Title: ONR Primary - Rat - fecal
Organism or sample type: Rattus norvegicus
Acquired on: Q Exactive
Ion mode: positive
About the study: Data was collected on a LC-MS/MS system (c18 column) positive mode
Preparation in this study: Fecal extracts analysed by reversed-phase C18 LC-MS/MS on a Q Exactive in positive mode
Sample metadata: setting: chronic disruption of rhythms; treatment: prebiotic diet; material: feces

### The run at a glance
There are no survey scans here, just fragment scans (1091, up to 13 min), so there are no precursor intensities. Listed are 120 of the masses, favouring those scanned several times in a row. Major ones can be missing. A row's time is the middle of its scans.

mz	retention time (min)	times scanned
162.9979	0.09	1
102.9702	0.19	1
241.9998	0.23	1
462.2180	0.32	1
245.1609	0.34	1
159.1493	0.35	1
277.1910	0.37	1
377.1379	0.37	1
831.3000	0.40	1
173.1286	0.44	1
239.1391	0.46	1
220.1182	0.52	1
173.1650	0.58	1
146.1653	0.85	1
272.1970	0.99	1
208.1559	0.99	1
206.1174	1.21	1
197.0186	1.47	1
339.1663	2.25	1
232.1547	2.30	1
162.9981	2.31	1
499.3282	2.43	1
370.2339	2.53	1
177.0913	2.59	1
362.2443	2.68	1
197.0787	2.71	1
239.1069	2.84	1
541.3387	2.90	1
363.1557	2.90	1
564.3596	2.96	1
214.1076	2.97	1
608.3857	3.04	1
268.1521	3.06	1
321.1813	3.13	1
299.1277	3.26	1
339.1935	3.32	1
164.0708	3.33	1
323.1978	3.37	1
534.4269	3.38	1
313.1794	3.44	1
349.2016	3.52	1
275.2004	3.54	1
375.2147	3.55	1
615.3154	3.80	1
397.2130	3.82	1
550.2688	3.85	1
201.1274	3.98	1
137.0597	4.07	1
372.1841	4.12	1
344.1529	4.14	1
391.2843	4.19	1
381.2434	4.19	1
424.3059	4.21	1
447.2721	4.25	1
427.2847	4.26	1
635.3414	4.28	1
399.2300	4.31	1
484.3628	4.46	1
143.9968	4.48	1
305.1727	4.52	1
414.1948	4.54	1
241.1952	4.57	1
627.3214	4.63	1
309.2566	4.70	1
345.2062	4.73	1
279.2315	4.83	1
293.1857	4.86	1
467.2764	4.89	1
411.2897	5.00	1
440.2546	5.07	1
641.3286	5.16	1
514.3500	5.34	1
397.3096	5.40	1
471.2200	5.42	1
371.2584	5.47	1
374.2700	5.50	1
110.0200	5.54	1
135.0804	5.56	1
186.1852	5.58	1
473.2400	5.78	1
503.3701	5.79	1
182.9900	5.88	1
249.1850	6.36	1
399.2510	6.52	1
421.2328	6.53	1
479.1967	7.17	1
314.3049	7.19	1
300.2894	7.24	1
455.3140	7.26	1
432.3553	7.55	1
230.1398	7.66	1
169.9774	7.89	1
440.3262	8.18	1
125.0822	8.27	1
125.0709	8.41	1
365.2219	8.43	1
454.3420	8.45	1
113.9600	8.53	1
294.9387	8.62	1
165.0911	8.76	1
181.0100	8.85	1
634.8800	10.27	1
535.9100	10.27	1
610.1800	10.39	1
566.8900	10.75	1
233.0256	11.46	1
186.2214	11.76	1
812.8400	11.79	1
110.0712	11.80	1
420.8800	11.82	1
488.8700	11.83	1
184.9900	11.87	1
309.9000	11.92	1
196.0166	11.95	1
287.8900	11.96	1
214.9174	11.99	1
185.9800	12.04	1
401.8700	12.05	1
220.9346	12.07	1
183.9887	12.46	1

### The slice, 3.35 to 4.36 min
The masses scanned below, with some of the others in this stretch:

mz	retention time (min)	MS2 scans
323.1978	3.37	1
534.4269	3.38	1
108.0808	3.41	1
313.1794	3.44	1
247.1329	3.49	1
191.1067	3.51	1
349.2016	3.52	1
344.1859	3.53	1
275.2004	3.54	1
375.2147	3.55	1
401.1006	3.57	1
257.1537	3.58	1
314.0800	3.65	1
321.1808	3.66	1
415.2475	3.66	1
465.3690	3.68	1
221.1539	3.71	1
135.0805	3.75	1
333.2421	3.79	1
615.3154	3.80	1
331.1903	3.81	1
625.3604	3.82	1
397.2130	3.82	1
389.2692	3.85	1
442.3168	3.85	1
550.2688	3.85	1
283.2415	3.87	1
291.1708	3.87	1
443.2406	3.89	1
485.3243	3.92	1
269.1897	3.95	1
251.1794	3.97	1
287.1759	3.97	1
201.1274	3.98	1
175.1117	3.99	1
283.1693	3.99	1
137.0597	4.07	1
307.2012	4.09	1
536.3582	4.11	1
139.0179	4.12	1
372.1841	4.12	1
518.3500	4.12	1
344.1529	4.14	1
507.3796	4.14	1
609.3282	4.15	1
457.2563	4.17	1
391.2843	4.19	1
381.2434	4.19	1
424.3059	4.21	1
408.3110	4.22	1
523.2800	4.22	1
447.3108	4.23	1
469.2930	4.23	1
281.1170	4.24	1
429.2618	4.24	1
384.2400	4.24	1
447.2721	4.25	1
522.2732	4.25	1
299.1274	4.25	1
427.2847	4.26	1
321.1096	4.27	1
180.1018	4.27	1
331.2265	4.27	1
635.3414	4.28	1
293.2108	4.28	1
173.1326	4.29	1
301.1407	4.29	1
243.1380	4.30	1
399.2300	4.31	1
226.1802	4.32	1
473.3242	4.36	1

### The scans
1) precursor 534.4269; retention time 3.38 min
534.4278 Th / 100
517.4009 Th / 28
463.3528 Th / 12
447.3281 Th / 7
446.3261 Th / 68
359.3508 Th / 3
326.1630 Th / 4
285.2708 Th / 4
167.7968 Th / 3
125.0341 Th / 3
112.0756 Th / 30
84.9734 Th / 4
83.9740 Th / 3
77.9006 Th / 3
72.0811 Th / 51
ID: The ion is C31H56N3O4+. Class: Steroids and steroid derivatives.
Annotated peaks: 72.0811 C4H10N+ | 112.0756 C6H10NO+ | 125.0341 C5H5N2O2+ | 446.3261 C27H44NO4+ (C4H12N2 lost) | 463.3528 C27H47N2O4+ (C4H9N lost) | 517.4009 C31H53N2O4+ (NH3 lost) | 534.4278 C31H56N3O4+ precursor

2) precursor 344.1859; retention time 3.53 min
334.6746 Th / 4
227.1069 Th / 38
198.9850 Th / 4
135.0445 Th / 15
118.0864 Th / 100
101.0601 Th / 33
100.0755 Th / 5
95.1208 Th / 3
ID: Tentative composition C20H26NO4+.
Annotated peaks: 100.0755 C5H10NO+ | 101.0601 C5H9O2+ | 118.0864 C5H12NO2+ | 135.0445 C8H7O2+ | 227.1069 C15H15O2+ (C5H11NO2 lost)

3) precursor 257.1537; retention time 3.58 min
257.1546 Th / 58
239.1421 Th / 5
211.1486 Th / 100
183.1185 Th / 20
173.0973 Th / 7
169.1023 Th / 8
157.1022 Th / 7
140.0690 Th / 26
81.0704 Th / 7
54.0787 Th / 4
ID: The ion is C17H21O2+.
Annotated peaks: 81.0704 C6H9+ (C11H12O2 lost) | 157.1022 C12H13+ (C5H8O2 lost) | 169.1023 C13H13+ (C4H8O2 lost) | 173.0973 C12H13O+ (C5H8O lost) | 211.1486 C16H19+ (CH2O2 lost) | 257.1546 C17H21O2+ precursor
Possible structures for C17H20O2 [M+H]+ (probability): CC12CCCC3(C)c4ccccc4C(C(=O)OC1)C23, p=6% | 3-phenyladamantane-1-carboxylic acid, O=C(O)C12CC3CC(C1)CC(c1ccccc1)(C3)C2, p=5% | CC1(C)CC2CC=CCC2(C(=O)O)c2ccccc21, p=4% | 2-(3,4,5,6,7,8-hexahydroanthracen-1-yl)propanoic acid, CC(C(=O)O)C1=CCCc2cc3c(cc21)CCCC3, p=3% | other, p=82%

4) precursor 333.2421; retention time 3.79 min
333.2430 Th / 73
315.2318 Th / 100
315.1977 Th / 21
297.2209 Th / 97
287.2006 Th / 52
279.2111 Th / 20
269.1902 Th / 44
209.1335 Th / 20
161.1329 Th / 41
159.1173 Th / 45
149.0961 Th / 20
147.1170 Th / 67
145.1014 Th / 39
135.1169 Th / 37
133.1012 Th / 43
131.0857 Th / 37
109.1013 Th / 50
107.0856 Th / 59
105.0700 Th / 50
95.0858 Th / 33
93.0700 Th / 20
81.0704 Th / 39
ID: Level 3: related to the [M+H-H2O]+ ion of cholic acid, CC(CCC(=O)O)C1CCC2C3C(O)CC4CC(O)CCC4(C)C3CC(O)C12C, with -C3H6O (-58.0419 Da). That gives C21H33O3+. The formula is firmer than the structure.
Annotated peaks: 81.0704 C6H9+ | 93.0700 C7H9+ | 95.0858 C7H11+ | 105.0700 C8H9+ | 107.0856 C8H11+ | 109.1013 C8H13+ | 131.0857 C10H11+ | 133.1012 C10H13+ | 135.1169 C10H15+ (C11H18O3 lost) | 145.1014 C11H13+ (C10H20O3 lost) | 147.1170 C11H15+ (C10H18O3 lost) | 159.1173 C12H15+ (C9H18O3 lost) | 161.1329 C12H17+ (C9H16O3 lost) | 279.2111 C21H27+ (3 H2O lost) | 297.2209 C21H29O+ (2 H2O lost) | 315.2318 C21H31O2+ (H2O lost) | 333.2430 C21H33O3+ precursor

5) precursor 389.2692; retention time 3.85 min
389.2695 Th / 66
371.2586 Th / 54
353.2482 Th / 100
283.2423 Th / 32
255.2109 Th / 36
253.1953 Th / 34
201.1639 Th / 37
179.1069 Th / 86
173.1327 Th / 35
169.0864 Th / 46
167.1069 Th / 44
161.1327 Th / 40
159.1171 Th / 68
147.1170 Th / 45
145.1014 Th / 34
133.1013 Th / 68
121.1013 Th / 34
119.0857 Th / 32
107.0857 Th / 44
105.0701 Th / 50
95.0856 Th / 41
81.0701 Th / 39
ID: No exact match. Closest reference: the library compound, CC(C(O)CC(=O)O)C1CCC2C3C(O)CC4CC(O)CCC4(C)C3CCC12C ([M+H-H2O]+ 391.2843), shifted by -2.0157 (-H2). Ion formula C24H37O4+. The formula is firmer than the structure.
Annotated peaks: 95.0856 C7H11+ | 105.0701 C8H9+ | 107.0857 C8H11+ | 119.0857 C9H11+ | 121.1013 C9H13+ | 133.1013 C10H13+ | 145.1014 C11H13+ | 147.1170 C11H15+ | 159.1171 C12H15+ | 161.1327 C12H17+ | 167.1069 C10H15O2+ | 169.0864 C9H13O3+ | 173.1327 C13H17+ | 179.1069 C11H15O2+ | 201.1639 C15H21+ (C9H16O4 lost) | 253.1953 C19H25+ (C5H12O4 lost) | 255.2109 C19H27+ (C5H10O4 lost) | 283.2423 C21H31+ (C3H6O4 lost) | 353.2482 C24H33O2+ (2 H2O lost) | 371.2586 C24H35O3+ (H2O lost) | 389.2695 C24H37O4+ precursor

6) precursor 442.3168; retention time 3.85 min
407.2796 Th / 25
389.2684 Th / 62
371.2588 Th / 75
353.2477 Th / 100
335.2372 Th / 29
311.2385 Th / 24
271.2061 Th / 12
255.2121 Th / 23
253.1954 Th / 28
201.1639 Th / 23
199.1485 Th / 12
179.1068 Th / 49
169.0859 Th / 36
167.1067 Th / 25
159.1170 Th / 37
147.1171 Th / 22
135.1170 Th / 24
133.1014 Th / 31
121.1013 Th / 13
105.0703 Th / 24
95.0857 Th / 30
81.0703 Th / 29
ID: Ion C24H44NO6+, likely [M+NH4]+ of C24H40O6; structure open. Class: Steroids and steroid derivatives.
Annotated peaks: 81.0703 C6H9+ | 95.0857 C7H11+ | 105.0703 C8H9+ | 121.1013 C9H13+ | 133.1014 C10H13+ | 135.1170 C10H15+ | 147.1171 C11H15+ | 159.1170 C12H15+ | 167.1067 C10H15O2+ | 169.0859 C9H13O3+ | 179.1068 C11H15O2+ | 199.1485 C15H19+ | 201.1639 C15H21+ | 353.2477 C24H33O2+ | 371.2588 C24H35O3+ | 389.2684 C24H37O4+ (2 H2O + NH3 lost) | 407.2796 C24H39O5+ (H2O + NH3 lost)

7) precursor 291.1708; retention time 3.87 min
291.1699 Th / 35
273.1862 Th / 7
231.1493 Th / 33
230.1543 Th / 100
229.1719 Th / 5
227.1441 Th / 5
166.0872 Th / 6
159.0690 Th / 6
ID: Tentative composition C16H23N2O3+.
Annotated peaks: 166.0872 C9H12NO2+ (C7H11NO lost) | 230.1543 C15H20NO+ (CH3NO2 lost) | 231.1493 C14H19N2O+ (C2H4O2 lost) | 291.1699 C16H23N2O3+ precursor

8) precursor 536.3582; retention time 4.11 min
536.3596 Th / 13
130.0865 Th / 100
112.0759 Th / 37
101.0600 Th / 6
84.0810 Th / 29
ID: Tentative composition C30H50NO7+. This ion alone may not settle the call.
Annotated peaks: 84.0810 C5H10N+ | 101.0600 C5H9O2+ | 112.0759 C6H10NO+ | 130.0865 C6H12NO2+ | 536.3596 C30H50NO7+ precursor

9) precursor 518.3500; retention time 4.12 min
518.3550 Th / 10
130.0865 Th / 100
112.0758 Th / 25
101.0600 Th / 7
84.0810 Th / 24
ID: Low-mass fragments fit 130.0865 C6H12NO2+, 112.0758 C6H10NO+, 101.0600 C5H9O2+, 84.0810 C5H10N+. Commonly read as 84.0810 (lysine or pipecolate immonium), though other structures fit.

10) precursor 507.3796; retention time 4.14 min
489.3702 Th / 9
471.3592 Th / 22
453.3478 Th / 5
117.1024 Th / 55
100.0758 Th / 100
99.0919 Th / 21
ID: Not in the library, but it fragments like N-acetyl-1,3-diaminopropane-CDCA (CC(=O)NCCCNC(=O)CCC(C)C1CCC2C3C(O)CC4CC(O)CCC4(C)C3CCC12C) offset by +15.9949 = +O. Ion C29H51N2O5+, neutral C29H50N2O5. The scaffold is a hypothesis.
Annotated peaks: 99.0919 C5H11N2+ | 100.0758 C5H10NO+ | 117.1024 C5H13N2O+

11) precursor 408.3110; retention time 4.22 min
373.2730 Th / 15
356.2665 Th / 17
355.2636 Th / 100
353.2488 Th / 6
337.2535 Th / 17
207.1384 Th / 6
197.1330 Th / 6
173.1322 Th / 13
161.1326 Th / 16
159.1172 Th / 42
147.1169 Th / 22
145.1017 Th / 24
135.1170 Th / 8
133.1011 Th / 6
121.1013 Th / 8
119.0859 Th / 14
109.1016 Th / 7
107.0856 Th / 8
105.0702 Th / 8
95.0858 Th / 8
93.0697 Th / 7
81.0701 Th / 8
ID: [M+NH4]+ of C24H38O4; a weak lead is 7alpha-hydroxy-3-oxo-5beta-cholan-24-oate, CC(CCC(=O)O)C1CCC2C3C(O)CC4CC(=O)CCC4(C)C3CCC12C or something close to it. Class: Steroids and steroid derivatives.
Annotated peaks: 81.0701 C6H9+ | 93.0697 C7H9+ | 95.0858 C7H11+ | 105.0702 C8H9+ | 107.0856 C8H11+ | 109.1016 C8H13+ | 119.0859 C9H11+ | 121.1013 C9H13+ | 133.1011 C10H13+ | 135.1170 C10H15+ | 145.1017 C11H13+ | 147.1169 C11H15+ | 159.1172 C12H15+ | 161.1326 C12H17+ | 173.1322 C13H17+ | 197.1330 C15H17+ | 207.1384 C13H19O2+ | 337.2535 C24H33O+ | 355.2636 C24H35O2+ (2 H2O + NH3 lost)

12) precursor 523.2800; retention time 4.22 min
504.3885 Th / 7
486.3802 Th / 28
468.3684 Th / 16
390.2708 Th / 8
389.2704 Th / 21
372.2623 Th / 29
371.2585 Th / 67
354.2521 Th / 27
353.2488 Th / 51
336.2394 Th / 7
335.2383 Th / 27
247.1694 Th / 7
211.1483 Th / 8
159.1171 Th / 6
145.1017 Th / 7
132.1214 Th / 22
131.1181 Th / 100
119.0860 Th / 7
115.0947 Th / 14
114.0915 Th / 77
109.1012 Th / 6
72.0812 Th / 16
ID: Low-mass fragments fit 159.1171 C12H15+, 145.1017 C11H13+, 131.1181 C6H15N2O+, 119.0860 C9H11+, 114.0915 C6H12NO+, 109.1012 C8H13+, 72.0812 C4H10N+. Ranked ion formulas (unconfirmed): C30H39N2O6+ 0.35.

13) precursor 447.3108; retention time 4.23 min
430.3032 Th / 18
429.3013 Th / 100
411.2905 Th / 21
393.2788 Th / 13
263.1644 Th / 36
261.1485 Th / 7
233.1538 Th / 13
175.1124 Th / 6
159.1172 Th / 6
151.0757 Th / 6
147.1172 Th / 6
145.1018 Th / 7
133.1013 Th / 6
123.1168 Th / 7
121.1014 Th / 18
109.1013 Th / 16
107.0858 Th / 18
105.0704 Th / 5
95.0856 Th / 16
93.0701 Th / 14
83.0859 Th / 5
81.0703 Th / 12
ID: The ion is C27H43O5+.
Annotated peaks: 81.0703 C6H9+ | 83.0859 C6H11+ | 93.0701 C7H9+ | 95.0856 C7H11+ | 105.0704 C8H9+ | 107.0858 C8H11+ | 109.1013 C8H13+ | 121.1014 C9H13+ | 123.1168 C9H15+ | 133.1013 C10H13+ | 145.1018 C11H13+ | 147.1172 C11H15+ | 151.0757 C9H11O2+ | 159.1172 C12H15+ | 175.1124 C12H15O+ | 233.1538 C15H21O2+ | 261.1485 C16H21O3+ (C11H22O2 lost) | 263.1644 C16H23O3+ (C11H20O2 lost) | 393.2788 C27H37O2+ (3 H2O lost) | 411.2905 C27H39O3+ (2 H2O lost) | 429.3013 C27H41O4+ (H2O lost)

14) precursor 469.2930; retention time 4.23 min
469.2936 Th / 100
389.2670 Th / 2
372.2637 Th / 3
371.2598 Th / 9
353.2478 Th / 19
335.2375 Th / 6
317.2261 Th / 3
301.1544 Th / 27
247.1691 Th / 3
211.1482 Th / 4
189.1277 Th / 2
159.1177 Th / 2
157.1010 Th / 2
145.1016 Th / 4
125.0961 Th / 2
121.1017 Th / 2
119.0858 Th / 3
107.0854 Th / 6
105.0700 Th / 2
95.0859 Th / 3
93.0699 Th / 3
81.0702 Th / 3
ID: The ion is C27H42NaO5+. This ion alone may not settle the call.
Annotated peaks: 81.0702 C6H9+ | 93.0699 C7H9+ | 95.0859 C7H11+ | 105.0700 C8H9+ | 107.0854 C8H11+ | 119.0858 C9H11+ | 121.1017 C9H13+ | 125.0961 C8H13O+ | 145.1016 C11H13+ | 157.1010 C12H13+ | 159.1177 C12H15+ | 189.1277 C13H17O+ | 211.1482 C16H19+ | 247.1691 C16H23O2+ | 317.2261 C24H29+ | 335.2375 C24H31O+ | 353.2478 C24H33O2+ | 371.2598 C24H35O3+ (C3H7NaO2 lost) | 389.2670 C22H38NaO4+ (C5H4O lost) | 469.2936 C27H42NaO5+ precursor

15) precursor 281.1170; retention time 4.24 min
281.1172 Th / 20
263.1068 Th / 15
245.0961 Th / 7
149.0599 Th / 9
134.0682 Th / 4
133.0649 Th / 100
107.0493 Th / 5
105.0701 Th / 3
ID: The ion is C18H17O3+.
Annotated peaks: 107.0493 C7H7O+ (C11H10O2 lost) | 133.0649 C9H9O+ (C9H8O2 lost) | 149.0599 C9H9O2+ (C9H8O lost) | 245.0961 C18H13O+ (2 H2O lost) | 263.1068 C18H15O2+ (H2O lost) | 281.1172 C18H17O3+ precursor

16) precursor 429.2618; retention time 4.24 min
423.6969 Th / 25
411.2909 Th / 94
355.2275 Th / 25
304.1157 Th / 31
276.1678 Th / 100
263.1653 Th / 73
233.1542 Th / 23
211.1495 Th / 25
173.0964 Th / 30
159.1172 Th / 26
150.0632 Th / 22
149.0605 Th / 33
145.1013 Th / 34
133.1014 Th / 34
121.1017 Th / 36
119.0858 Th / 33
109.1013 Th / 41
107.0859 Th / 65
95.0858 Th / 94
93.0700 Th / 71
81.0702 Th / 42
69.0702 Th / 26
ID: Low-mass fragments fit 159.1172 C12H15+, 145.1013 C11H13+, 133.1014 C10H13+, 121.1017 C9H13+, 119.0858 C9H11+, 109.1013 C8H13+, 107.0859 C8H11+, 95.0858 C7H11+, 93.0700 C7H9+, 81.0702 C6H9+, 69.0702 C5H9+.

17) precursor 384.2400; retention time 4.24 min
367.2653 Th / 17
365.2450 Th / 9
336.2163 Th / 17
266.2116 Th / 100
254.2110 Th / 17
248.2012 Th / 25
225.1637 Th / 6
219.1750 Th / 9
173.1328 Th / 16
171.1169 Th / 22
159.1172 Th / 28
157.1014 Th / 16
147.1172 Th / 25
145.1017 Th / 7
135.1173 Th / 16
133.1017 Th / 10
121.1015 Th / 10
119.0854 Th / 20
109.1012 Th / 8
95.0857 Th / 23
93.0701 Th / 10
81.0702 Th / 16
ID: Tentative composition C20H34NO6+.
Annotated peaks: 81.0702 C6H9+ | 93.0701 C7H9+ | 95.0857 C7H11+ | 109.1012 C8H13+ | 119.0854 C9H11+ | 121.1015 C9H13+ | 133.1017 C10H13+ | 135.1173 C10H15+ | 145.1017 C11H13+ | 147.1172 C11H15+ | 157.1014 C12H13+ | 159.1172 C12H15+ | 171.1169 C13H15+ | 173.1328 C13H17+ | 219.1750 C15H23O+ (C5H11NO5 lost) | 225.1637 C17H21+ | 248.2012 C16H26NO+ (C4H8O5 lost) | 254.2110 C15H28NO2+ (C5H6O4 lost) | 266.2116 C16H28NO2+ (C4H6O4 lost)

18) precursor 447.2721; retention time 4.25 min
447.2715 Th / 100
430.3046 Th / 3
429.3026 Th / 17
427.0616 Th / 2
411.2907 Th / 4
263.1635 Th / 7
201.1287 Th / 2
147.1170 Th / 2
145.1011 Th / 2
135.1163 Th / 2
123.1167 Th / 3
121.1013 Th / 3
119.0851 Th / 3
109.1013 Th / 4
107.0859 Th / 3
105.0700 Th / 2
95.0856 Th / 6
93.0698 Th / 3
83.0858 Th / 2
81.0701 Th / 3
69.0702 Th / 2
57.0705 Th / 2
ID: Ion C24H40NaO6+, likely [M+Na]+ of C24H40O6; structure open.
Annotated peaks: 57.0705 C4H9+ | 69.0702 C5H9+ | 81.0701 C6H9+ | 83.0858 C6H11+ | 93.0698 C7H9+ | 95.0856 C7H11+ | 105.0700 C8H9+ | 107.0859 C8H11+ | 109.1013 C8H13+ | 119.0851 C9H11+ | 121.1013 C9H13+ | 123.1167 C9H15+ | 135.1163 C10H15+ | 145.1011 C11H13+ | 147.1170 C11H15+ | 447.2715 C24H40NaO6+ precursor

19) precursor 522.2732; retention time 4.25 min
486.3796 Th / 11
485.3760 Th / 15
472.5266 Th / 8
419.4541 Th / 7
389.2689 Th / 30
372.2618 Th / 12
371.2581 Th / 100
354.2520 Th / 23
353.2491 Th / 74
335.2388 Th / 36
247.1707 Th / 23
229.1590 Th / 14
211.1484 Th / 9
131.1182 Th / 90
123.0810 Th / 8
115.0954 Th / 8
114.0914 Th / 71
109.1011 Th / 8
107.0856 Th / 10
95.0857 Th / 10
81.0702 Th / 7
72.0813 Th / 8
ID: Tentative composition C24H44NO9S+. This scan alone may not settle the call.

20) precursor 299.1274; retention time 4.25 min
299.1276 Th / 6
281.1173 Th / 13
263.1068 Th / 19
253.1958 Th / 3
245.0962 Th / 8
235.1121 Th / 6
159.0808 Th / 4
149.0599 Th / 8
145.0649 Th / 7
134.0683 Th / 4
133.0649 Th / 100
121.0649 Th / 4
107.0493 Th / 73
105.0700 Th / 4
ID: [M+H]+ of Enterolactone (C18H18O4); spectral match. O=C1OCC(Cc2cccc(O)c2)C1Cc1cccc(O)c1. Belongs to Lignans, neolignans and related compounds > Furanoid lignans.
Annotated peaks: 105.0700 C8H9+ (C10H10O4 lost) | 107.0493 C7H7O+ (piece *Cc1cccc(O)c1) | 121.0649 C8H9O+ (C10H10O3 lost) | 133.0649 C9H9O+ (C9H10O3 lost) | 145.0649 C10H9O+ (C8H10O3 lost) | 149.0599 C9H9O2+ (C9H10O2 lost) | 159.0808 C11H11O+ (C7H8O3 lost) | 235.1121 C17H15O+ (CH2O2 + H2O lost) | 245.0962 C18H13O+ (3 H2O lost) | 263.1068 C18H15O2+ (2 H2O lost) | 281.1173 C18H17O3+ (H2O lost) | 299.1276 C18H19O4+ precursor

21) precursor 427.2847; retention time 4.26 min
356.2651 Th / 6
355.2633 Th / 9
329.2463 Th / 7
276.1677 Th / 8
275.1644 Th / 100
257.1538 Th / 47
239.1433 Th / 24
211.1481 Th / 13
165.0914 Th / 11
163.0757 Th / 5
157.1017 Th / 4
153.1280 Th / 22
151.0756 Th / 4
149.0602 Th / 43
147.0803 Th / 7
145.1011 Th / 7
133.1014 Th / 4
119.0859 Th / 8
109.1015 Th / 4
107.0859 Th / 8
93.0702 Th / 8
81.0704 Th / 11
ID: Tentative composition C27H39O4+.
Annotated peaks: 81.0704 C6H9+ | 93.0702 C7H9+ | 107.0859 C8H11+ | 109.1015 C8H13+ | 119.0859 C9H11+ | 133.1014 C10H13+ | 145.1011 C11H13+ | 147.0803 C10H11O+ | 149.0602 C9H9O2+ | 151.0756 C9H11O2+ | 153.1280 C10H17O+ | 157.1017 C12H13+ | 163.0757 C10H11O2+ | 165.0914 C10H13O2+ | 211.1481 C16H19+ | 239.1433 C17H19O+ (C10H20O3 lost) | 257.1538 C17H21O2+ (C10H18O2 lost) | 275.1644 C17H23O3+ (C10H16O lost) | 355.2633 C24H35O2+ (C3H4O2 lost)

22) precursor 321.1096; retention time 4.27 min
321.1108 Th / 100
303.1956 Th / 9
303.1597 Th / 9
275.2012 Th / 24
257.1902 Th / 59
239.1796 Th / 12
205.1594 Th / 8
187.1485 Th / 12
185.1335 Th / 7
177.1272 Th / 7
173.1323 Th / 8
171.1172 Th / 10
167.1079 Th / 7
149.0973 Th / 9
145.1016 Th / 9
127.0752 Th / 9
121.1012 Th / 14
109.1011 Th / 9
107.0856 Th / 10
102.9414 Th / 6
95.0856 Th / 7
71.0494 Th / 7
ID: Appears at about the same time as scan 20, and together they fit one molecule, C18H18O4, as [M+H]+ there and [M+Na]+ here. That would make the ion C18H18NaO4+.

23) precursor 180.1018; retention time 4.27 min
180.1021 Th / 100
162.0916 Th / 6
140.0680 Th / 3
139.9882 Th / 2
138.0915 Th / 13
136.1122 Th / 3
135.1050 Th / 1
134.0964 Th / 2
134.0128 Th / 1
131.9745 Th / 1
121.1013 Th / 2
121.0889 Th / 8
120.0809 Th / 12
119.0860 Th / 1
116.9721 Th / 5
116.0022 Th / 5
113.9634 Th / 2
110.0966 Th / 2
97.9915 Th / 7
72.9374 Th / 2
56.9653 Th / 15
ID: The ion is C10H14NO2+.
Annotated peaks: 110.0966 C7H12N+ (C3H2O2 lost) | 119.0860 C9H11+ (CH3NO2 lost) | 120.0809 C8H10N+ (C2H4O2 lost) | 121.0889 C8H11N+• | 121.1013 C9H13+ (CHNO2 lost) | 134.0964 C9H12N+ (CH2O2 lost) | 136.1122 C9H14N+ (CO2 lost) | 138.0915 C8H12NO+ (C2H2O lost) | 162.0916 C10H12NO+ (H2O lost) | 180.1021 C10H14NO2+ precursor

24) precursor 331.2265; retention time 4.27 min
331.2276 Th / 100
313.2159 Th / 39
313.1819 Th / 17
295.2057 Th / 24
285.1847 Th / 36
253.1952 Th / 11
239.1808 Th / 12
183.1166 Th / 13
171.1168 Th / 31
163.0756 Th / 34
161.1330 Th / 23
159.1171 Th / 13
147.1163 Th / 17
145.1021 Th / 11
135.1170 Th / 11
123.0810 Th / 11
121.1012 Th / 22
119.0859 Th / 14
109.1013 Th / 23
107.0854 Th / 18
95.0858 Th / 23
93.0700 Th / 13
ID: The ion is C21H31O3+.
Annotated peaks: 93.0700 C7H9+ | 95.0858 C7H11+ | 107.0854 C8H11+ | 109.1013 C8H13+ | 119.0859 C9H11+ | 121.1012 C9H13+ | 123.0810 C8H11O+ | 135.1170 C10H15+ (C11H16O3 lost) | 145.1021 C11H13+ (C10H18O3 lost) | 147.1163 C11H15+ (C10H16O3 lost) | 159.1171 C12H15+ (C9H16O3 lost) | 161.1330 C12H17+ (C9H14O3 lost) | 163.0756 C10H11O2+ (C11H20O lost) | 171.1168 C13H15+ (C8H16O3 lost) | 183.1166 C14H15+ (C7H16O3 lost) | 239.1808 C18H23+ (C3H8O3 lost) | 253.1952 C19H25+ (C2H6O3 lost) | 285.1847 C19H25O2+ (C2H6O lost) | 295.2057 C21H27O+ (2 H2O lost) | 313.2159 C21H29O2+ (H2O lost) | 331.2276 C21H31O3+ precursor

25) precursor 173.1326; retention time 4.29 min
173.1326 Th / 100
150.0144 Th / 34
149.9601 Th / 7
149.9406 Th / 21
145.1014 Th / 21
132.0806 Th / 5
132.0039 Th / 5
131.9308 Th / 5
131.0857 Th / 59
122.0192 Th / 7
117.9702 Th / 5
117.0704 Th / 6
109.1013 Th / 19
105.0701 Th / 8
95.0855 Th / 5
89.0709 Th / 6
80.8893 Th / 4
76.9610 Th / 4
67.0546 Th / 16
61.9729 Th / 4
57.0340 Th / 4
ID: The ion is C13H17+.
Annotated peaks: 67.0546 C5H7+ (C8H10 lost) | 95.0855 C7H11+ (C6H6 lost) | 105.0701 C8H9+ (C5H8 lost) | 109.1013 C8H13+ (C5H4 lost) | 117.0704 C9H9+ (C4H8 lost) | 131.0857 C10H11+ (C3H6 lost) | 145.1014 C11H13+ (C2H4 lost) | 173.1326 C13H17+ precursor

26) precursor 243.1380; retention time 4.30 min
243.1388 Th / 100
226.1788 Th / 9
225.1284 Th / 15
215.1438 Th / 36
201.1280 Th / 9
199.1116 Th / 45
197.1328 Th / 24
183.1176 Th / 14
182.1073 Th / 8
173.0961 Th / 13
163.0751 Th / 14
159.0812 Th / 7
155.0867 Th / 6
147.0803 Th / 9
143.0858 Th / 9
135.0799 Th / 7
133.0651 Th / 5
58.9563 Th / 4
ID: The ion is C16H19O2+.
Annotated peaks: 133.0651 C9H9O+ (C7H10O lost) | 135.0799 C9H11O+ (C7H8O lost) | 143.0858 C11H11+ (C5H8O2 lost) | 147.0803 C10H11O+ (C6H8O lost) | 155.0867 C12H11+ (C4H8O2 lost) | 159.0812 C11H11O+ (C5H8O lost) | 163.0751 C10H11O2+ (C6H8 lost) | 173.0961 C12H13O+ (C4H6O lost) | 183.1176 C14H15+ (C2H4O2 lost) | 197.1328 C15H17+ (CH2O2 lost) | 199.1116 C14H15O+ (C2H4O lost) | 201.1280 C14H17O+ (C2H2O lost) | 215.1438 C15H19O+ (CO lost) | 225.1284 C16H17O+ (H2O lost) | 243.1388 C16H19O2+ precursor

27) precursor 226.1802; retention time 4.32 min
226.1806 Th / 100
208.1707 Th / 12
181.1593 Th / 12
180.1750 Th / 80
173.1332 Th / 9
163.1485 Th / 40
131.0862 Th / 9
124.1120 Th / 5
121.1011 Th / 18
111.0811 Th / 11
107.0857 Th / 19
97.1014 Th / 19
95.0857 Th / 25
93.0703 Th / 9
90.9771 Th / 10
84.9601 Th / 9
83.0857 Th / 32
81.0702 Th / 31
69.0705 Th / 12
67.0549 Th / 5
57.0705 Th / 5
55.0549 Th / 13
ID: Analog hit: FA 13:1;O2 | [M+H-H2O]+ | delta -0.9840 | +HN -O. That gives C13H24NO2+. Suggests O replaced by NH (such as acid to amide). The formula is firmer than the structure.
Annotated peaks: 55.0549 C4H7+ (C9H17NO2 lost) | 57.0705 C4H9+ (C9H15NO2 lost) | 67.0549 C5H7+ (C8H17NO2 lost) | 69.0705 C5H9+ (C8H15NO2 lost) | 81.0702 C6H9+ (C7H15NO2 lost) | 83.0857 C6H11+ (C7H13NO2 lost) | 93.0703 C7H9+ (C6H15NO2 lost) | 95.0857 C7H11+ (C6H13NO2 lost) | 97.1014 C7H13+ (C6H11NO2 lost) | 107.0857 C8H11+ (C5H13NO2 lost) | 111.0811 C7H11O+ (C6H13NO lost) | 121.1011 C9H13+ (C4H11NO2 lost) | 124.1120 C8H14N+ (C5H10O2 lost) | 163.1485 C12H19+ (CH5NO2 lost) | 180.1750 C12H22N+ (CH2O2 lost) | 181.1593 C12H21O+ (CH3NO lost) | 226.1806 C13H24NO2+ precursor

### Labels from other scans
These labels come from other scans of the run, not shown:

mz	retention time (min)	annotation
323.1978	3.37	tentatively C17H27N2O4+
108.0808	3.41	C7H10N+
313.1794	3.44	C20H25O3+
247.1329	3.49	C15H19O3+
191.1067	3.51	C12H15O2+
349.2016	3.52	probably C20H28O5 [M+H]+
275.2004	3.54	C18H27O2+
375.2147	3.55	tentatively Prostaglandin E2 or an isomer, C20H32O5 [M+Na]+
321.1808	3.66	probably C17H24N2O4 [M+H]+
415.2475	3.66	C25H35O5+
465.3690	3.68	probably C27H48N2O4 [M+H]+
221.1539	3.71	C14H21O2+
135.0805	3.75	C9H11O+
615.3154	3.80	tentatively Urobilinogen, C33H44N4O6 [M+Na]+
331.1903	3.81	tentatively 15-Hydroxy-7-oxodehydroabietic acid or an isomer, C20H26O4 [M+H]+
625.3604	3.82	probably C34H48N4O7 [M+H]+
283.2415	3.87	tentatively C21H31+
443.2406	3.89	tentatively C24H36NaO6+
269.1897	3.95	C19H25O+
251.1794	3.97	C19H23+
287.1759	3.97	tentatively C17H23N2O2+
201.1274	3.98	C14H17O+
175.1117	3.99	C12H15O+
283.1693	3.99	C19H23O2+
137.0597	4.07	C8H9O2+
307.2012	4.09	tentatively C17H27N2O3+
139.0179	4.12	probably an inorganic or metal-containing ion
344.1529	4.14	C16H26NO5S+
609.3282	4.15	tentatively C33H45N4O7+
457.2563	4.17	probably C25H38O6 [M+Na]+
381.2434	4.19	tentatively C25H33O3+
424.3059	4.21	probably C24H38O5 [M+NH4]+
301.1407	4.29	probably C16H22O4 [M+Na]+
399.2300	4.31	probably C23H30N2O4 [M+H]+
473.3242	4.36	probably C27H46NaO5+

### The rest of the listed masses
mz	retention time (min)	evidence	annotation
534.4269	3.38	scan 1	C31H56N3O4+
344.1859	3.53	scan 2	tentatively C20H26NO4+
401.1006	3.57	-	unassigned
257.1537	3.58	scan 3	C17H21O2+
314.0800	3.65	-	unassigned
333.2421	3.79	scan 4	C21H33O3+
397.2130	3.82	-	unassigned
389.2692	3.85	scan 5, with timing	probably [M+H-2H2O]+ of the molecule that gives 442.3168 (C24H40O6)
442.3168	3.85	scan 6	probably C24H40O6 [M+NH4]+
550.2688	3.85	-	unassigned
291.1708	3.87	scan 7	tentatively C16H23N2O3+
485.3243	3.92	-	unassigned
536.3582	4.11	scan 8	tentatively C30H50NO7+
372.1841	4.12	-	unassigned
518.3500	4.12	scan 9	unassigned
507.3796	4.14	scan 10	C29H51N2O5+
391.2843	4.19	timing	probably [M+H]+ of the molecule that gives 408.3110 (tentatively 7alpha-hydroxy-3-oxo-5beta-cholan-24-oate or an isomer)
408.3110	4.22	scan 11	tentatively 7alpha-hydroxy-3-oxo-5beta-cholan-24-oate or an isomer, C24H38O4 [M+NH4]+
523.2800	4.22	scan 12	unassigned
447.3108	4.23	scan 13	C27H43O5+
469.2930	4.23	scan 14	probably C27H42NaO5+
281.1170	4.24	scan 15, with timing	probably [M+H-H2O]+ of the molecule that gives 299.1274 (putatively Enterolactone)
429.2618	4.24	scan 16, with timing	probably [M+Na]+ of the molecule that gives 424.3059 (C24H38O5)
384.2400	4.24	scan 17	tentatively C20H34NO6+
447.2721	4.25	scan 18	probably C24H40O6 [M+Na]+
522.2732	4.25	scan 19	tentatively C24H44NO9S+
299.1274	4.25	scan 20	putatively Enterolactone, C18H18O4 [M+H]+
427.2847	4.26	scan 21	tentatively C27H39O4+
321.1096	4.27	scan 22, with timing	probably [M+Na]+ of the molecule that gives 299.1274 (putatively Enterolactone)
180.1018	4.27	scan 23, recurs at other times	C10H14NO2+ (perhaps background, or a peak's tail)
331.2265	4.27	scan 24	C21H31O3+
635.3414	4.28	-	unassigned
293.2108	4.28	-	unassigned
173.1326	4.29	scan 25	C13H17+
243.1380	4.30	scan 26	C16H19O2+
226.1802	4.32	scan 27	C13H24NO2+

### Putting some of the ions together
- At 3.85 min, 2 masses probably come from one molecule, C24H40O6: 442.3168 [M+NH4]+ and 389.2692 [M+H-2H2O]+.
- At 4.21 min, 2 masses probably come from one molecule, C24H38O5: 424.3059 [M+NH4]+ and 429.2618 [M+Na]+.
- At 4.22 min, 2 masses probably come from one molecule, tentatively 7alpha-hydroxy-3-oxo-5beta-cholan-24-oate or an isomer (C24H38O4): 408.3110 [M+NH4]+ and 391.2843 [M+H]+.
- At 4.25 min, 3 masses probably come from one molecule, putatively Enterolactone (C18H18O4): 299.1274 [M+H]+, 321.1096 [M+Na]+ and 281.1170 [M+H-H2O]+.